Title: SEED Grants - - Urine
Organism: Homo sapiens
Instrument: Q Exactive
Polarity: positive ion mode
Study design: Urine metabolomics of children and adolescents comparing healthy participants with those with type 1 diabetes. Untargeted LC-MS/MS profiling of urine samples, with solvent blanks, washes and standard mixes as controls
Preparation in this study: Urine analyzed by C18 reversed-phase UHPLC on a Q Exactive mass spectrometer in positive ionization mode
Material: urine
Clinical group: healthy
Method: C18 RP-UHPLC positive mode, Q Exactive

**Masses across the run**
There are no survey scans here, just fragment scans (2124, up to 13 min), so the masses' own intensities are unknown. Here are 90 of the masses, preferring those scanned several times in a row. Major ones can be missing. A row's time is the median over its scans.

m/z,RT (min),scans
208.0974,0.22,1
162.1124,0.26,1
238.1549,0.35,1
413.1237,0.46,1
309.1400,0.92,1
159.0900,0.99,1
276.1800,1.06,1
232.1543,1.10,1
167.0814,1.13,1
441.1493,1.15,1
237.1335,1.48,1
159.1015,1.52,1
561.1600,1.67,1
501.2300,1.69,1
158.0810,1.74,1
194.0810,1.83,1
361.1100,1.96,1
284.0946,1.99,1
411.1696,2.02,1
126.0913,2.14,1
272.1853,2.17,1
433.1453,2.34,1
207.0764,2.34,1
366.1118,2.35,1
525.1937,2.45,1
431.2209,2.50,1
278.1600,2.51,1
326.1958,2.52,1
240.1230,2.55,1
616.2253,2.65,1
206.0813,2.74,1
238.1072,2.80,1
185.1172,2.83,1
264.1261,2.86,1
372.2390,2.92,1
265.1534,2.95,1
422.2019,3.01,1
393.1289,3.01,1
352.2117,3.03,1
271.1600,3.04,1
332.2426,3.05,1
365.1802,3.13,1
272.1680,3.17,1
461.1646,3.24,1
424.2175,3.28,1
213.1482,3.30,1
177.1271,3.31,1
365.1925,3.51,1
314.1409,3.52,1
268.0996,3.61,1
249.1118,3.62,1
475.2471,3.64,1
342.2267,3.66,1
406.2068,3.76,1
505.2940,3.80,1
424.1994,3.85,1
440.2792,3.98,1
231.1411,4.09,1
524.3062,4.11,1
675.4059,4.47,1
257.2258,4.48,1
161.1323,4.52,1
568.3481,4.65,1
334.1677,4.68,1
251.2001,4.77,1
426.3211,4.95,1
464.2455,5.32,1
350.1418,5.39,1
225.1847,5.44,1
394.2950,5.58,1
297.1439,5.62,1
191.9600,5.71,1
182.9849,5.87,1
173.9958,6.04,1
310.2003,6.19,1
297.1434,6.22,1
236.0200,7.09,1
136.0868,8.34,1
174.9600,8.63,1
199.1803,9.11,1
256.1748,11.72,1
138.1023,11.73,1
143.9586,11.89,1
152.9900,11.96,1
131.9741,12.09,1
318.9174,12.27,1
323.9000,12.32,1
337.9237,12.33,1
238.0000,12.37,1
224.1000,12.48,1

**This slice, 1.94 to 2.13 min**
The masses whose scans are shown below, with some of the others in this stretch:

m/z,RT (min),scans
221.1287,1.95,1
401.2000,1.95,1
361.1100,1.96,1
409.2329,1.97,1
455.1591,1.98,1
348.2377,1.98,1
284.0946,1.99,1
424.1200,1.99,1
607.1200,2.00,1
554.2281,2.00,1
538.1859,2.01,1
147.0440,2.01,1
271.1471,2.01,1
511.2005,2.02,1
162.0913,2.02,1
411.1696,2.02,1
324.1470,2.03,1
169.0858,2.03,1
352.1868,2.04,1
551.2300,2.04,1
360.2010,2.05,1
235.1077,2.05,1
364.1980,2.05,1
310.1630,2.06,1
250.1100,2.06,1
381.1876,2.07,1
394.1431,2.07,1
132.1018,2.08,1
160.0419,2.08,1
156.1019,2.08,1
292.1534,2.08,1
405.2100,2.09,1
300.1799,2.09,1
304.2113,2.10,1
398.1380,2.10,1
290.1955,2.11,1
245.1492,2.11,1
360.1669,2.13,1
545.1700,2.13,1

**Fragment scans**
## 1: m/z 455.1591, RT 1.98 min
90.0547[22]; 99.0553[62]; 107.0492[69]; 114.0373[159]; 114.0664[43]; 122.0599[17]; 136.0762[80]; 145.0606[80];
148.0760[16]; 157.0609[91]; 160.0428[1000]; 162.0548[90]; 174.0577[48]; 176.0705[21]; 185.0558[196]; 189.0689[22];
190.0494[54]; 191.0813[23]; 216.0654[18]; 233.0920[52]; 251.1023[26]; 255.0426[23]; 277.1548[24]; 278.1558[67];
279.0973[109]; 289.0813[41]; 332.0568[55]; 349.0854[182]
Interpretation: Ion C19H27N4O7S+, likely [M+H]+ of C19H26N4O7S; structure open. (p = 0.88).
Fragment ions:
- 99.0553 C4H7N2O+
- 107.0492 C7H7O+
- 114.0373 C5H8NS+
- 114.0664 C4H8N3O+
- 136.0762 C8H10NO+
- 145.0606 C5H9N2O3+
- 157.0609 C6H9N2O3+
- 160.0428 C6H10NO2S+
- 162.0548 C9H8NO2+
- 174.0577 C7H12NO2S+
- 185.0558 C7H9N2O4+
- 190.0494 C10H8NO3+
- 233.0920 C12H13N2O3+
- 279.0973 C13H15N2O5+
- 349.0854 C16H17N2O5S+
Chance of each structure for C19H26N4O7S [M+H]+:
- 15% CC(NC(=O)C(NC(=O)C(N)c1ccc(O)cc1)C1NC(C(=O)O)C(C)(C)S1)C(=O)O (in silico)
- 85% not listed

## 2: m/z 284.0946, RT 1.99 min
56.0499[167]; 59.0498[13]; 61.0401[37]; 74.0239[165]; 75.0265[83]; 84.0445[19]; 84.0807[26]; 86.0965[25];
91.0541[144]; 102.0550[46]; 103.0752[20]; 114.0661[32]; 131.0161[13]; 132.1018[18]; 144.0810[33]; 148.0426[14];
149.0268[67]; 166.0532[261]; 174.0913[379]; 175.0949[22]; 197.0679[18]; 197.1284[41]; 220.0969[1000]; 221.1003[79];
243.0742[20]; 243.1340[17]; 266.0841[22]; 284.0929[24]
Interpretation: Ion C13H18NO4S+, likely [M+H]+ of C13H17NO4S; structure open. (p = 0.99).
Fragment ions:
- 56.0499 C3H6N+
- 74.0239 C2H4NO2+
- 75.0265 C3H7S+
- 91.0541 C7H7+
- 102.0550 C4H8NO2+
- 149.0268 C5H9O3S+
- 166.0532 C5H12NO3S+
- 174.0913 C11H12NO+
- 220.0969 C12H14NO3+
- 284.0929 C13H18NO4S+ (precursor)
Chance of each structure for C13H17NO4S [M+H]+:
- 22% 4-methylsulfinyl-2-[(2-phenylacetyl)amino]butanoic acid, CS(=O)CCC(NC(=O)Cc1ccccc1)C(=O)O (in silico)
- 78% not listed

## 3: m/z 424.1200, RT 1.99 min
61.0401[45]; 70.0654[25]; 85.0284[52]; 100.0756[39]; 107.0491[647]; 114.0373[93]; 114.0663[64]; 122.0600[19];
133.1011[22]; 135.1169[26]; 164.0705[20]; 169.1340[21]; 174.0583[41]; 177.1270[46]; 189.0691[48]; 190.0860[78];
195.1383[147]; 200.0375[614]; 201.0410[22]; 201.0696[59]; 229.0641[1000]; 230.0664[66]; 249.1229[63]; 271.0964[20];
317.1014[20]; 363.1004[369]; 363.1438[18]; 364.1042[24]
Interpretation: Ion formula probably C17H23NNaO10+. This ion alone may not settle the call. (p = 0.83).
Fragment ions:
- 85.0284 C4H5O2+
- 107.0491 C7H7O+
- 177.1270 C12H17O+
- 189.0691 C15H9+
- 190.0860 C11H12NO2+
- 195.1383 C12H19O2+
- 201.0696 C16H9+
- 229.0641 C17H9O+

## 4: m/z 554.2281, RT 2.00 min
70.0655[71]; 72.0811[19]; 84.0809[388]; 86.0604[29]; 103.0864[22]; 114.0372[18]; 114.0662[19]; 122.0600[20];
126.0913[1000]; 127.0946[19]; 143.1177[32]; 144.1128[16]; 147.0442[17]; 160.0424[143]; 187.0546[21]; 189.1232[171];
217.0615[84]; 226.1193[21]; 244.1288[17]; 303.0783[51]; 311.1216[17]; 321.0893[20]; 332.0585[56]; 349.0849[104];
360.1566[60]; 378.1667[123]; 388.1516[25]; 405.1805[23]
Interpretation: Fragments with one fitting formula: 84.0809 C5H10N+, 70.0655 C4H8N+. Formula candidates: C32H32N3O6+, score 0.10. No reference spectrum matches.

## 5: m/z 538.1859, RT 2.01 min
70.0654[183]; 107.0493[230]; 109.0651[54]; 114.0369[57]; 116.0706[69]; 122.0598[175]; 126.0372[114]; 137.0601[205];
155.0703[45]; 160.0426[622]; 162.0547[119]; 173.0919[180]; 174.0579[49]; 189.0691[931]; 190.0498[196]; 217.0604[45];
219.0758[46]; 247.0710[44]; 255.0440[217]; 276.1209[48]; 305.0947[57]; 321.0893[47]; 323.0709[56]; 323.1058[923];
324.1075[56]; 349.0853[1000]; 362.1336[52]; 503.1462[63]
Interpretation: Fragments with one fitting formula: 173.0919 C7H13N2O3+, 116.0706 C5H10NO2+, 109.0651 C7H9O+, 107.0493 C7H7O+, 70.0654 C4H8N+. No confident formula. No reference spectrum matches.

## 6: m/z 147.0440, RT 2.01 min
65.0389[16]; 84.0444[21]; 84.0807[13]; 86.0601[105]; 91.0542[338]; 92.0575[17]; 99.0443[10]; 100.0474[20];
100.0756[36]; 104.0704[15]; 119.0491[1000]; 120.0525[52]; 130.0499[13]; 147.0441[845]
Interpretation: Ion formula C9H7O2+; adduct and structure open. Possibly formed in the source. (p = 1.00).
Fragment ions:
- 91.0542 C7H7+
- 119.0491 C8H7O+
- 147.0441 C9H7O2+ (precursor)

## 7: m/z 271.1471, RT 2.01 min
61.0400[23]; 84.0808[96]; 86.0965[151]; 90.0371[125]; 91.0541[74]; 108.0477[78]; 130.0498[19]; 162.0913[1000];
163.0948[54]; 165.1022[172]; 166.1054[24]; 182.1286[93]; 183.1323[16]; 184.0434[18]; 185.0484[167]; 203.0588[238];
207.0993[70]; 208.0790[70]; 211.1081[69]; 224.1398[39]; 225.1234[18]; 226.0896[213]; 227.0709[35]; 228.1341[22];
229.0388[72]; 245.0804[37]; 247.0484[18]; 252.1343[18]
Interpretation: Mass differences fit C2H7N to 226.0896. Fragments with one fitting formula: 91.0541 C7H7+, 86.0965 C5H12N+, 84.0808 C5H10N+. Formula candidates: C13H23N2O2S+, score 0.40. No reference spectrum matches.

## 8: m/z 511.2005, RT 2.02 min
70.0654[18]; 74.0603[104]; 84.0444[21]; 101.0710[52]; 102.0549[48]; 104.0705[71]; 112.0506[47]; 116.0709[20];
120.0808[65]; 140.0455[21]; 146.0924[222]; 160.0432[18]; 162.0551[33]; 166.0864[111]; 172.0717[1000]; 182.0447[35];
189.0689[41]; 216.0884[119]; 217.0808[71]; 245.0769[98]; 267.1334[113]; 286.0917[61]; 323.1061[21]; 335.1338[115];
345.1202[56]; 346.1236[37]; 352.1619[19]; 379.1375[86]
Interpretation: Fragments with one fitting formula: 120.0808 C8H10N+, 104.0705 C4H10NO2+, 101.0710 C4H9N2O+, 74.0603 C3H8NO+. No confident formula. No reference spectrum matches.

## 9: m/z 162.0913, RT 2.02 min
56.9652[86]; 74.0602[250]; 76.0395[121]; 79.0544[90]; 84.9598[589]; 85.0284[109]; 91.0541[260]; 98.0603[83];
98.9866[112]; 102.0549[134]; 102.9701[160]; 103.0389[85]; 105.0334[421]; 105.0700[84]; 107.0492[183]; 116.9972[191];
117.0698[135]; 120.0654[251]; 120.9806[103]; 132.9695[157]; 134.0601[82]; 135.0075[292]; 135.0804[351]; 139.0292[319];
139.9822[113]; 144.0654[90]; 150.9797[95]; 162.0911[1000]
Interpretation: Ion formula probably C10H12NO+.

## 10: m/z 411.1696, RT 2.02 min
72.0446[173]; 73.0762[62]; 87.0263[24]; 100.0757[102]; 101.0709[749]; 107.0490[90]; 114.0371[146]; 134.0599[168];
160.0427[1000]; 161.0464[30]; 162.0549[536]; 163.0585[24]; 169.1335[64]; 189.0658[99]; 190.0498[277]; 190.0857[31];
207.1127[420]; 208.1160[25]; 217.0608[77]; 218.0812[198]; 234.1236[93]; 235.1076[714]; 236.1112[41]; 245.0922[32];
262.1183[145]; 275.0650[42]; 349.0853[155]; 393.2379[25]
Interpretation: Ion formula probably C18H27N4O5S+. This ion alone may not settle the call. (p = 0.81).
Fragment ions:
- 72.0446 C3H6NO+
- 73.0762 C3H9N2+
- 100.0757 C5H10NO+
- 101.0709 C4H9N2O+
- 107.0490 C7H7O+
- 114.0371 C5H8NS+
- 134.0599 C8H8NO+
- 160.0427 C6H10NO2S+
- 162.0549 C9H8NO2+
- 169.1335 C9H17N2O+
- 189.0658 C10H9N2O2+
- 190.0498 C10H8NO3+
- 207.1127 C11H15N2O2+
- 218.0812 C12H12NO3+
- 234.1236 C12H16N3O2+
- 235.1076 C12H15N2O3+
- 262.1183 C13H16N3O3+
- 275.0650 C13H11N2O5+

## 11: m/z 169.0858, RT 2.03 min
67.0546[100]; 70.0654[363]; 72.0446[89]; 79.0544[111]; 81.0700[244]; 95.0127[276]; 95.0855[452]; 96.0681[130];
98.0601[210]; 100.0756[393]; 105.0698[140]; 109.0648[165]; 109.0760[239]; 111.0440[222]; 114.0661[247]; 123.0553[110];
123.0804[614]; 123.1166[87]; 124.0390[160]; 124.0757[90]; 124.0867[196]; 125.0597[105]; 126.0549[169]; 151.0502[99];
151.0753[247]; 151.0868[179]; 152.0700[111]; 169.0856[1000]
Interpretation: Mass differences fit H2O to 151.0753, CH2O2 to 123.0804, C2H4O2 to 109.0648, C2H2O3 to 95.0855. Fragments with one fitting formula: 125.0597 C7H9O2+, 124.0757 C7H10NO+, 114.0661 C4H8N3O+, 109.0760 C6H9N2+, 109.0648 C7H9O+, 105.0698 C8H9+, 98.0601 C5H8NO+, 95.0855 C7H11+, 95.0127 C5H3O2+, 81.0700 C6H9+, 79.0544 C6H7+, 67.0546 C5H7+. No confident formula. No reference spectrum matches.

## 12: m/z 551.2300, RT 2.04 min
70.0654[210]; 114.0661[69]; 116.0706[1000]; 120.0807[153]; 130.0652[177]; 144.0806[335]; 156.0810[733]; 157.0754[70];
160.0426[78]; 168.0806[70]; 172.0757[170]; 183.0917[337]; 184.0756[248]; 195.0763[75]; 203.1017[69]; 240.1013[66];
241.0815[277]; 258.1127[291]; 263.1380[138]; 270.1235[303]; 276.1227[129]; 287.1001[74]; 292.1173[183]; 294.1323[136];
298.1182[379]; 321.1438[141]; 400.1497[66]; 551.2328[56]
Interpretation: Ion C25H35N4O10+, likely [M+H]+ of C25H34N4O10; structure open. (p = 0.93).
Fragment ions:
- 70.0654 C4H8N+
- 114.0661 C4H8N3O+
- 116.0706 C5H10NO2+
- 120.0807 C8H10N+
- 130.0652 C9H8N+
- 144.0806 C10H10N+
- 156.0810 C11H10N+
- 157.0754 C10H9N2+
- 168.0806 C12H10N+
- 172.0757 C11H10NO+
- 183.0917 C12H11N2+
- 184.0756 C12H10NO+
- 195.0763 C9H11N2O3+
- 203.1017 C8H15N2O4+
- 240.1013 C15H14NO2+
- 241.0815 C10H13N2O5+
- 258.1127 C15H16NO3+
- 263.1380 C14H19N2O3+
- 270.1235 C15H16N3O2+
- 276.1227 C15H18NO4+
- 292.1173 C15H18NO5+
- 298.1182 C16H16N3O3+
- 321.1438 C16H21N2O5+
- 400.1497 C20H22N3O6+
- 551.2328 C25H35N4O10+ (precursor)

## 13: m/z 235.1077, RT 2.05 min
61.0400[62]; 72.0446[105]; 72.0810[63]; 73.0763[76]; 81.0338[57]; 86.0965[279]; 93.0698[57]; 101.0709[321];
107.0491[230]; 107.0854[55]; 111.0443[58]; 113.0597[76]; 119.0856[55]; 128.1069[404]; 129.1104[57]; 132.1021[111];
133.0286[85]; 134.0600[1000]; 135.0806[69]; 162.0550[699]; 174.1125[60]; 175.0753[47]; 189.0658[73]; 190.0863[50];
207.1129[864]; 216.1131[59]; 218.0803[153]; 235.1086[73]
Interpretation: Ion formula C12H15N2O3+; adduct and structure open. (p = 0.98).
Fragment ions:
- 72.0446 C3H6NO+
- 72.0810 C4H10N+
- 73.0763 C3H9N2+
- 81.0338 C5H5O+
- 93.0698 C7H9+
- 101.0709 C4H9N2O+
- 107.0491 C7H7O+
- 107.0854 C8H11+
- 111.0443 C6H7O2+
- 113.0597 C6H9O2+
- 119.0856 C9H11+
- 133.0286 C8H5O2+
- 134.0600 C8H8NO+
- 135.0806 C9H11O+
- 162.0550 C9H8NO2+
- 175.0753 C11H11O2+
- 189.0658 C10H9N2O2+
- 190.0863 C11H12NO2+
- 207.1129 C11H15N2O2+
- 218.0803 C12H12NO3+
- 235.1086 C12H15N2O3+ (precursor)

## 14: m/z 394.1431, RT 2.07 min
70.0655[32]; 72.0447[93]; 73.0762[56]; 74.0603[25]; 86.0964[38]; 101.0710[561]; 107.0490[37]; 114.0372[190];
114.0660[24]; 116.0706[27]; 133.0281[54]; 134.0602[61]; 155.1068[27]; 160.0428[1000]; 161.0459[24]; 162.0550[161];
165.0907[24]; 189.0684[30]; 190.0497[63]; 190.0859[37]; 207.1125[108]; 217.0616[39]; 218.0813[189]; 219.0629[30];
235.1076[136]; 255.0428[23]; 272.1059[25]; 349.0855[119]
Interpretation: [M+H]+ of C18H23N3O5S; probably CCNC(C(=O)NC1C(=O)N2C1SC(C)(C)C2C(=O)O)c1ccc(O)cc1 or a near isomer. (p = 0.76). Class: Peptidomimetics.
Fragment ions:
- 72.0447 C3H6NO+
- 73.0762 C3H9N2+
- 101.0710 C4H9N2O+
- 114.0372 C5H8NS+
- 133.0281 C8H5O2+
- 134.0602 C8H8NO+
- 160.0428 C6H10NO2S+
- 162.0550 C9H8NO2+
- 190.0497 C10H8NO3+
- 207.1125 C11H15N2O2+
- 218.0813 C12H12NO3+
- 235.1076 C12H15N2O3+
- 349.0855 C16H17N2O5S+

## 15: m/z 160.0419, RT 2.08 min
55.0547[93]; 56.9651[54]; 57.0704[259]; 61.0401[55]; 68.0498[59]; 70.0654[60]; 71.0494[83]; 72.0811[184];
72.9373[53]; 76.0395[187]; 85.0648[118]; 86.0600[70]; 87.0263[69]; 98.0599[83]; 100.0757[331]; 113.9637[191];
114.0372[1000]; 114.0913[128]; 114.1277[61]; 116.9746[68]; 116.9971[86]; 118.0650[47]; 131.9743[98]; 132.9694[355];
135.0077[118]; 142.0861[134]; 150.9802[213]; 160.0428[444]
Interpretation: Ion formula probably C6H10NO2S+. (p = 0.59).
Fragment ions:
- 55.0547 C4H7+
- 57.0704 C4H9+
- 68.0498 C4H6N+
- 70.0654 C4H8N+
- 71.0494 C4H7O+
- 72.0811 C4H10N+
- 76.0395 C2H6NO2+
- 85.0648 C5H9O+
- 86.0600 C4H8NO+
- 87.0263 C4H7S+
- 98.0599 C5H8NO+
- 100.0757 C5H10NO+
- 114.0372 C5H8NS+
- 160.0428 C6H10NO2S+ (precursor)

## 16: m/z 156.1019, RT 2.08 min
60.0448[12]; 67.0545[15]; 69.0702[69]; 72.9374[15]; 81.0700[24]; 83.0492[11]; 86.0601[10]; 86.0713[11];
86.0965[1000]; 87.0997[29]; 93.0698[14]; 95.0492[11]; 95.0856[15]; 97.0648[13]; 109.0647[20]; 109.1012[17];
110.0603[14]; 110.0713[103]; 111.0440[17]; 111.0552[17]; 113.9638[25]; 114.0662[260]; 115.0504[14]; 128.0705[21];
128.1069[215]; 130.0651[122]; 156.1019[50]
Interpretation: Ion formula C8H14NO2+; adduct and structure open. (p = 1.00).
Fragment ions:
- 69.0702 C5H9+
- 86.0965 C5H12N+
- 128.1069 C7H14NO+
- 156.1019 C8H14NO2+ (precursor)
Chance of each structure:
- 12% N-Acetyl-allo-isoleucine, CCC(C)C(NC(C)=O)C(=O)O as [M+H-H2O]+
- 7% 4-butyl-2-methyl-4H-1,3-oxazol-5-one, CCCCC1N=C(C)OC1=O as [M+H]+
- 6% N-acetyl-l-leucine, CC(=O)NC(CC(C)C)C(=O)O as [M+H-H2O]+
- 5% 4-[(2S)-butan-2-yl]-2-methyl-4H-1,3-oxazol-5-one, CCC(C)C1N=C(C)OC1=O as [M+H]+
- 4% 2-methyl-4-(2-methylpropyl)-4H-1,3-oxazol-5-one, CC1=NC(CC(C)C)C(=O)O1 as [M+H]+
- 66% not listed

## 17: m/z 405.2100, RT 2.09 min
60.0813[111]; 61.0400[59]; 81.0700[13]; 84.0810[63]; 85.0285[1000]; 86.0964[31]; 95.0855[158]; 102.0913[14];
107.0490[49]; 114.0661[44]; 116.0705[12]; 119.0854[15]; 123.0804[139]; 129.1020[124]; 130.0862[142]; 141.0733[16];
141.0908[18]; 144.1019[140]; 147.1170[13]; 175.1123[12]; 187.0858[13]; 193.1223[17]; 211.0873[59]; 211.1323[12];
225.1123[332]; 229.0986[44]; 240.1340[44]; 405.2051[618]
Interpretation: Fragments with one fitting formula: 95.0855 C7H11+, 85.0285 C4H5O2+, 84.0810 C5H10N+, 60.0813 C3H10N+. No confident formula. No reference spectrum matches.

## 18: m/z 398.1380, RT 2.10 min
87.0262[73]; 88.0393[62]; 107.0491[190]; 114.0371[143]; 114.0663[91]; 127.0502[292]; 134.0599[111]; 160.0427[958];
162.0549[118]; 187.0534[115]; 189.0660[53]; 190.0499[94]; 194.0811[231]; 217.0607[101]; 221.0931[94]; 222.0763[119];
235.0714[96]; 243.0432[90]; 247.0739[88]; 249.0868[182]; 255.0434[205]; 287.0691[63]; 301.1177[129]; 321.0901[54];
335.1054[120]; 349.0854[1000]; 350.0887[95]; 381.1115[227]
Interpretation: Ion formula C17H24N3O6S+; adduct and structure open. (p = 0.97).
Fragment ions:
- 87.0262 C4H7S+
- 88.0393 C3H6NO2+
- 107.0491 C7H7O+
- 114.0371 C5H8NS+
- 114.0663 C4H8N3O+
- 127.0502 C5H7N2O2+
- 134.0599 C8H8NO+
- 160.0427 C6H10NO2S+
- 162.0549 C9H8NO2+
- 189.0660 C10H9N2O2+
- 190.0499 C10H8NO3+
- 194.0811 C10H12NO3+
- 217.0607 C11H9N2O3+
- 221.0931 C11H13N2O3+
- 222.0763 C11H12NO4+
- 235.0714 C11H11N2O4+
- 243.0432 C9H11N2O4S+
- 247.0739 C9H15N2O4S+
- 249.0868 C12H13N2O4+
- 255.0434 C10H11N2O4S+
- 287.0691 C11H15N2O5S+
- 301.1177 C16H17N2O4+
- 321.0901 C15H17N2O4S+
- 335.1054 C16H19N2O4S+
- 349.0854 C16H17N2O5S+
- 381.1115 C17H21N2O6S+

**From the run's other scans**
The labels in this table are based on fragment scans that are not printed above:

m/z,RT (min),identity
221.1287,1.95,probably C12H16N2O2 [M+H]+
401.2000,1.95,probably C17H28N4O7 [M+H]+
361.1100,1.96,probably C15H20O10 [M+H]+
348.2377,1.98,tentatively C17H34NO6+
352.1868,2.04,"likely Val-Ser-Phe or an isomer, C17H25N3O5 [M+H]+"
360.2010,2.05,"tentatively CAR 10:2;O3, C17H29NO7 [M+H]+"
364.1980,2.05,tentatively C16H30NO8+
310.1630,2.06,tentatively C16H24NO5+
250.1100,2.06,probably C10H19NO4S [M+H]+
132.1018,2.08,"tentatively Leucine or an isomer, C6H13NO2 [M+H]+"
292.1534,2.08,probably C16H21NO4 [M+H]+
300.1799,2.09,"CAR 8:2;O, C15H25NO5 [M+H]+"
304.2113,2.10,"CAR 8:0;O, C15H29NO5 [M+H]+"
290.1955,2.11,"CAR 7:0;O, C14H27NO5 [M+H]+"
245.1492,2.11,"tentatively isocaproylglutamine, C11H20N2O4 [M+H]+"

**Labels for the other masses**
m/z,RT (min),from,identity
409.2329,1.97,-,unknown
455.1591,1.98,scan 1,probably C19H26N4O7S [M+H]+
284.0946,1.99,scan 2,probably C13H17NO4S [M+H]+
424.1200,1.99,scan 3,tentatively C17H23NNaO10+
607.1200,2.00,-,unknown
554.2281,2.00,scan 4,unknown
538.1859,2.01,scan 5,unknown
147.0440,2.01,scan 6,C9H7O2+
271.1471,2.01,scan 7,unknown
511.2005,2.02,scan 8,unknown
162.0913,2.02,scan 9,tentatively C10H12NO+
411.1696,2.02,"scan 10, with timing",probably [M+NH4]+ of the molecule that gives 394.1431 (C18H23N3O5S)
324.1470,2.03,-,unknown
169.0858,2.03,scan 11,unknown
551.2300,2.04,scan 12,probably C25H34N4O10 [M+H]+
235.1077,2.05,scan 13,C12H15N2O3+
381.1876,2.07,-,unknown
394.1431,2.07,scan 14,"likely CCNC(C(=O)NC1C(=O)N2C1SC(C)(C)C2C(=O)O)c1ccc(O)cc1 or an isomer, C18H23N3O5S [M+H]+"
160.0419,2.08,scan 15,tentatively C6H10NO2S+
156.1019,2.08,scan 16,C8H14NO2+
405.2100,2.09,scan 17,unknown
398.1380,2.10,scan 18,C17H24N3O6S+
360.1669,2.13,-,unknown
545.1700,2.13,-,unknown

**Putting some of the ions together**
- At 2.07 min, 2 masses probably come from one molecule, likely CCNC(C(=O)NC1C(=O)N2C1SC(C)(C)C2C(=O)O)c1ccc(O)cc1 or an isomer (C18H23N3O5S): 394.1431 [M+H]+ and 411.1696 [M+NH4]+.